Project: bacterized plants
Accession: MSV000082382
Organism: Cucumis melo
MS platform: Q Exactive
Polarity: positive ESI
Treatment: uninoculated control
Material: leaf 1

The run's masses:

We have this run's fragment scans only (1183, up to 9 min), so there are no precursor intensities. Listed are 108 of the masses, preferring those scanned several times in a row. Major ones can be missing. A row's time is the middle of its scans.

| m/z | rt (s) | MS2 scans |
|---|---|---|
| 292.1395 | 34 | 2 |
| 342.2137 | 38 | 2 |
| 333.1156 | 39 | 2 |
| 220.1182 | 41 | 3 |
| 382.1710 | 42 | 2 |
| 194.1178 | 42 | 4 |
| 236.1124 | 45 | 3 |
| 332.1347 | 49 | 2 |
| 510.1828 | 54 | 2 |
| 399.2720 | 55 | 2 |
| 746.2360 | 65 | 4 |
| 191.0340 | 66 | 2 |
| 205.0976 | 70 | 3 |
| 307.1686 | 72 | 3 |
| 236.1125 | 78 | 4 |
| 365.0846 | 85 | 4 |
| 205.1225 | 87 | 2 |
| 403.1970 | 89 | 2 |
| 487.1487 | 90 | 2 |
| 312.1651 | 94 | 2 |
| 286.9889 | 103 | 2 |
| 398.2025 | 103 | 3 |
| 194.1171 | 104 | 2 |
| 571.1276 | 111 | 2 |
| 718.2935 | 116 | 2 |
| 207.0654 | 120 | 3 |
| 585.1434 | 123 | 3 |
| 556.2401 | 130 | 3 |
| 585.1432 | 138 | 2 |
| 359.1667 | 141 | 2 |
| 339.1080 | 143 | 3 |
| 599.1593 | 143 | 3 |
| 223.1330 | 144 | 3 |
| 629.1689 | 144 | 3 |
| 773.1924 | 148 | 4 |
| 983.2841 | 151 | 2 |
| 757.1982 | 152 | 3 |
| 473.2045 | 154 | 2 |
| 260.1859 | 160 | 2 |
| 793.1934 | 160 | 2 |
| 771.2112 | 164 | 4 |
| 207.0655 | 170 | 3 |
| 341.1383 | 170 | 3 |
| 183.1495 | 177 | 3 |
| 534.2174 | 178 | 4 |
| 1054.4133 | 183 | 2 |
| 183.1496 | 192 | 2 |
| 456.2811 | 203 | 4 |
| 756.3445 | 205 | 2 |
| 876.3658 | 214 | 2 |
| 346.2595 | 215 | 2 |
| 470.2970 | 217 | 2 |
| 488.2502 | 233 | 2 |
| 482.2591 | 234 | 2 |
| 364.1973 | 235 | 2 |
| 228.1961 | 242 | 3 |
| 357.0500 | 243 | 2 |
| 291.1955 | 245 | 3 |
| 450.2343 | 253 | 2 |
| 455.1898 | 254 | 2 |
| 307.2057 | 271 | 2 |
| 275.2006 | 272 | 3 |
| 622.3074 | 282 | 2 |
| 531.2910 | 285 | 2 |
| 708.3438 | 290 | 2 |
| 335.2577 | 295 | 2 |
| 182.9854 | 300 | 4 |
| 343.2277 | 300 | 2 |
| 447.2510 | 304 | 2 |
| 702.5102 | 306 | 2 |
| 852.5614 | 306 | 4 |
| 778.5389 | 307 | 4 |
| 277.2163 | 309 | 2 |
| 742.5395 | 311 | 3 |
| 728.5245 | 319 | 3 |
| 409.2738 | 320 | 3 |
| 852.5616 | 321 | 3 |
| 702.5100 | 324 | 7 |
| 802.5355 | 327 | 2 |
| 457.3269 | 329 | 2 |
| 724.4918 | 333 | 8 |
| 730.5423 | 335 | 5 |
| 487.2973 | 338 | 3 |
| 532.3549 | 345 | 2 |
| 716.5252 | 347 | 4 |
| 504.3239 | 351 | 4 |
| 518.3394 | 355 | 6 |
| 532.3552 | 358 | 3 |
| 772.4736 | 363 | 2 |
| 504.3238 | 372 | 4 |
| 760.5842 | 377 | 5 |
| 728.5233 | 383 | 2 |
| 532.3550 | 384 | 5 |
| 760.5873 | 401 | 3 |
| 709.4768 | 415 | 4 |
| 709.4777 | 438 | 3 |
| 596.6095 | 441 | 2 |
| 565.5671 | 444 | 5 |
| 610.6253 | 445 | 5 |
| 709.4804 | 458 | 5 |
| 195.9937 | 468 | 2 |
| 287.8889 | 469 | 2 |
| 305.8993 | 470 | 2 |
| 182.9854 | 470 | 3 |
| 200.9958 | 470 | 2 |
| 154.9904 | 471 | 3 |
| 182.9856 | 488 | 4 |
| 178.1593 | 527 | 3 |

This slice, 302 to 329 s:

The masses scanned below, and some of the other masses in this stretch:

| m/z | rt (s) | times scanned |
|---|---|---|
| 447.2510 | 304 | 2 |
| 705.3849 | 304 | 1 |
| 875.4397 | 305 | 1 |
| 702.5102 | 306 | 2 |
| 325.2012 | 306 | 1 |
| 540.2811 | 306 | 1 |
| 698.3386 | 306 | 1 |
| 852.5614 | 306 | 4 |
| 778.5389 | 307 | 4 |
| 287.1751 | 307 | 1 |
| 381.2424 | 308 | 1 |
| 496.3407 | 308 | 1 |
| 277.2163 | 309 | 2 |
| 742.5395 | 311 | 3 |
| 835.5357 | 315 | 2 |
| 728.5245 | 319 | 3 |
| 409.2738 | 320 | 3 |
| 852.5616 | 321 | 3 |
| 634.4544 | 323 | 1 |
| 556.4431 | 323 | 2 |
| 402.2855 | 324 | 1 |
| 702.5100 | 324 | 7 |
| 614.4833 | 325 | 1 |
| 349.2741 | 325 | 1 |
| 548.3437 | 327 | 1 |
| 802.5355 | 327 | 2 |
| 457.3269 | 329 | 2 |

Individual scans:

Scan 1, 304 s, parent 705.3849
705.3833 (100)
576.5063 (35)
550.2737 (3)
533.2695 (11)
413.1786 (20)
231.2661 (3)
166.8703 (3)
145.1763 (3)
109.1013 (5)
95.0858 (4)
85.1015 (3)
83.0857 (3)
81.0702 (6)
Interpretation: By mass alone: 109.1013 C8H13+, 95.0858 C7H11+, 85.1015 C6H13+, 83.0857 C6H11+, 81.0702 C6H9+.

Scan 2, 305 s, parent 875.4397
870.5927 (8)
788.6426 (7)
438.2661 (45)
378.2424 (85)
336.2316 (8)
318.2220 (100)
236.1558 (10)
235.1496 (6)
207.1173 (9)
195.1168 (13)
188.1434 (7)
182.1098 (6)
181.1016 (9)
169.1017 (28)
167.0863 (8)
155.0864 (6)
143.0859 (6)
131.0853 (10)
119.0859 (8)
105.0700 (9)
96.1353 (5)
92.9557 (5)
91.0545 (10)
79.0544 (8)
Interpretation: By mass alone: 169.1017 C13H13+, 167.0863 C13H11+, 155.0864 C12H11+, 143.0859 C11H11+, 131.0853 C10H11+, 119.0859 C9H11+, 105.0700 C8H9+, 91.0545 C7H7+, 79.0544 C6H7+.

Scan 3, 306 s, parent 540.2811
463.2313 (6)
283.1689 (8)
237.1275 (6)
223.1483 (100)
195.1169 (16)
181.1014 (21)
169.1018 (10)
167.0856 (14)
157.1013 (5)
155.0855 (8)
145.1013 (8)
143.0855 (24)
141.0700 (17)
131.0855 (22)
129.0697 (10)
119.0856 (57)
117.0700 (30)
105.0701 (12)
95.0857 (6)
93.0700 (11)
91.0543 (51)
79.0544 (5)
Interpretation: Ion C27H42NO10+, likely [M+NH4]+ of C27H38O10; structure open. (p = 0.85).
Peak formulas, by exact mass:
m/z 79.0544 C6H7+
m/z 91.0543 C7H7+
m/z 93.0700 C7H9+
m/z 95.0857 C7H11+
m/z 105.0701 C8H9+
m/z 117.0700 C9H9+
m/z 119.0856 C9H11+
m/z 129.0697 C10H9+
m/z 131.0855 C10H11+
m/z 141.0700 C11H9+
m/z 143.0855 C11H11+
m/z 145.1013 C11H13+
m/z 155.0855 C12H11+
m/z 157.1013 C12H13+
m/z 167.0856 C13H11+
m/z 169.1018 C13H13+
m/z 181.1014 C14H13+
m/z 195.1169 C15H15+
m/z 223.1483 C17H19+
m/z 237.1275 C17H17O+
m/z 283.1689 C19H23O2+
m/z 463.2313 C25H35O8+

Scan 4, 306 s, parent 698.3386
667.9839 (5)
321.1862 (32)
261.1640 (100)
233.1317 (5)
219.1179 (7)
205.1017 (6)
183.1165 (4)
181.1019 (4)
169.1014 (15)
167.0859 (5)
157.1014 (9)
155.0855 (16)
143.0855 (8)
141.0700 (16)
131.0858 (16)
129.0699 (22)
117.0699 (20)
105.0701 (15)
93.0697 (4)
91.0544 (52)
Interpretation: Candidate ion formulas, none certain: C34H52NO14+, score 0.49. By mass alone: 169.1014 C13H13+, 157.1014 C12H13+, 155.0855 C12H11+, 143.0855 C11H11+, 141.0700 C11H9+, 131.0858 C10H11+, 129.0699 C10H9+, 117.0699 C9H9+, 105.0701 C8H9+, 91.0544 C7H7+. Possible markers: 91.0544 (benzyl or tropylium).

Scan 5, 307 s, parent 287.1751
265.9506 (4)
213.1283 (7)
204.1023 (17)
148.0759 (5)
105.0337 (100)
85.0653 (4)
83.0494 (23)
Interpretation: Best ion formula, uncertain: C17H23N2O2+. (p = 0.60).
Peak formulas, by exact mass:
m/z 83.0494 C5H7O+
m/z 85.0653 C5H9O+
m/z 105.0337 C7H5O+
m/z 148.0759 C9H10NO+
m/z 204.1023 C12H14NO2+
m/z 213.1283 C15H17O+

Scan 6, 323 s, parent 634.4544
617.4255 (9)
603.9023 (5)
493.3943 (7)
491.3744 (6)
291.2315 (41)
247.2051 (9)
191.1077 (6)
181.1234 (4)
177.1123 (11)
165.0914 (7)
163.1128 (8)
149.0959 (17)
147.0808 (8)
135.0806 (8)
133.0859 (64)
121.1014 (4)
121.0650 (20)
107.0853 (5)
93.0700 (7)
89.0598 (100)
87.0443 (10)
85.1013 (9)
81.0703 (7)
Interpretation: [M+NH4]+ of C33H60O10. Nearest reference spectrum Nonoxynol-9, CCCCCCCCCc1ccc(OCCOCCOCCOCCOCCOCCOCCOCCOCCO)cc1; the fit is partial, so an isomer is as likely. (Benzenoids > Phenol ethers).
Peak formulas, by exact mass:
m/z 85.1013 C6H13+
m/z 87.0443 C4H7O2+
m/z 89.0598 C4H9O2+
m/z 93.0700 C7H9+
m/z 121.0650 C8H9O+
m/z 133.0859 C6H13O3+
m/z 135.0806 C9H11O+
m/z 147.0808 C10H11O+
m/z 149.0959 C10H13O+
m/z 163.1128 C11H15O+
m/z 165.0914 C10H13O2+
m/z 177.1123 C8H17O4+
m/z 191.1077 C12H15O2+
m/z 247.2051 C17H27O+
m/z 291.2315 C19H31O2+
m/z 617.4255 C33H61O10+

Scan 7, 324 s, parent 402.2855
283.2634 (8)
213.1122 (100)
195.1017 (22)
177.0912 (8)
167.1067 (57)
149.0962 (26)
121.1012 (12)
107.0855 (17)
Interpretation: Best ion formula, uncertain: C21H40NO6+. (p = 0.66).
Peak formulas, by exact mass:
m/z 107.0855 C8H11+
m/z 121.1012 C9H13+
m/z 149.0962 C10H13O+
m/z 167.1067 C10H15O2+
m/z 177.0912 C11H13O2+
m/z 195.1017 C11H15O3+
m/z 213.1122 C11H17O4+
m/z 283.2634 C18H35O2+

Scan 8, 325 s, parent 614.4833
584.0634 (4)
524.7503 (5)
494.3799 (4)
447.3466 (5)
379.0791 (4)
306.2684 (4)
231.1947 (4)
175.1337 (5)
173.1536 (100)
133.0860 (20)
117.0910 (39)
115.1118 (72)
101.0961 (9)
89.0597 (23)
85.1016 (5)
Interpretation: Ion C31H68NO10+, likely [M+NH4]+ of C31H64O10; structure open. (p = 0.95). Class: Organooxygen compounds.
Possible structures for C31H64O10 [M+NH4]+ (probability):
CCCCOCC(C)OCC(C)OCC(C)OCC(C)OCC(C)OCC(C)OCC(C)OCC(C)OCC(C)O, p=43%
CCCCOC(C)COC(C)COC(C)COC(C)COC(C)COC(C)COC(C)COC(C)COC(C)CO, p=14%
not listed, p=43%
Peak formulas, by exact mass:
m/z 85.1016 C6H13+
m/z 89.0597 C4H9O2+
m/z 101.0961 C6H13O+
m/z 115.1118 C7H15O+
m/z 117.0910 C6H13O2+
m/z 133.0860 C6H13O3+
m/z 173.1536 C10H21O2+
m/z 175.1337 C9H19O3+
m/z 231.1947 C13H27O3+

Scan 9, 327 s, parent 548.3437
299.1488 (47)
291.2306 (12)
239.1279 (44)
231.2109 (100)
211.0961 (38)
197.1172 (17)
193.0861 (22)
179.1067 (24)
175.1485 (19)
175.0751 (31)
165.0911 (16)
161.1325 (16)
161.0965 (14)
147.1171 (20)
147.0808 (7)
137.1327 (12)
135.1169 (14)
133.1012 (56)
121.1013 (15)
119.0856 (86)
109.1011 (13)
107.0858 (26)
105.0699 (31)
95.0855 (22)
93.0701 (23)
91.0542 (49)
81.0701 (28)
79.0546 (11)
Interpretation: Ion C27H50NO10+, likely [M+NH4]+ of C27H46O10; structure open. (p = 0.99).
Peak formulas, by exact mass:
m/z 79.0546 C6H7+
m/z 81.0701 C6H9+
m/z 91.0542 C7H7+
m/z 93.0701 C7H9+
m/z 95.0855 C7H11+
m/z 105.0699 C8H9+
m/z 107.0858 C8H11+
m/z 109.1011 C8H13+
m/z 119.0856 C9H11+
m/z 121.1013 C9H13+
m/z 133.1012 C10H13+
m/z 135.1169 C10H15+
m/z 137.1327 C10H17+
m/z 147.0808 C10H11O+
m/z 147.1171 C11H15+
m/z 161.0965 C11H13O+
m/z 161.1325 C12H17+
m/z 165.0911 C10H13O2+
m/z 175.0751 C11H11O2+
m/z 175.1485 C13H19+
m/z 179.1067 C11H15O2+
m/z 193.0861 C11H13O3+
m/z 197.1172 C11H17O3+
m/z 211.0961 C11H15O4+
m/z 231.2109 C17H27+
m/z 239.1279 C13H19O4+
m/z 299.1488 C15H23O6+

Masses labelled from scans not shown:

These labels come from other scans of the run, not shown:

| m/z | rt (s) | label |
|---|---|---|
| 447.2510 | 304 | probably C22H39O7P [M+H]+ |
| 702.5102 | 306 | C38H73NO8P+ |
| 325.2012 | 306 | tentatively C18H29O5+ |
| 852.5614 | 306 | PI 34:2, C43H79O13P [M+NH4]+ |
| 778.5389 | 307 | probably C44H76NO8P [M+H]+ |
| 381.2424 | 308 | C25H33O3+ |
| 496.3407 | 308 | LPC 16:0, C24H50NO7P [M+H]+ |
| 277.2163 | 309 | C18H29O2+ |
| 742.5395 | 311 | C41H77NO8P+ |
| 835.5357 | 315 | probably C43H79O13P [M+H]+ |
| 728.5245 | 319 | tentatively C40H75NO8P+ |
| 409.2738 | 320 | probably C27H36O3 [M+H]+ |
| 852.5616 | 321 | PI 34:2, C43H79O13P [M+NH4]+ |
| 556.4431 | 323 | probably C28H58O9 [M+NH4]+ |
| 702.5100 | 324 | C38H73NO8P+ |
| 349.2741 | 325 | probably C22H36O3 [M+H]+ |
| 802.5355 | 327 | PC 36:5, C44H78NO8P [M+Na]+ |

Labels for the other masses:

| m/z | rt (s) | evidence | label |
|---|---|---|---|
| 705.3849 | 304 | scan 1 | unknown |
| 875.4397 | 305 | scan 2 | unknown |
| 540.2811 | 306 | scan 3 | probably C27H38O10 [M+NH4]+ |
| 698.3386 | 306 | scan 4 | unknown |
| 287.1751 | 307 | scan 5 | tentatively C17H23N2O2+ |
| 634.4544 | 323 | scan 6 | tentatively Nonoxynol-9 or an isomer, C33H60O10 [M+NH4]+, usually a lab contaminant |
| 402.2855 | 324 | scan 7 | tentatively C21H40NO6+ |
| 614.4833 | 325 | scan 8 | probably C31H64O10 [M+NH4]+ |
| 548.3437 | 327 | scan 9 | probably C27H46O10 [M+NH4]+ |
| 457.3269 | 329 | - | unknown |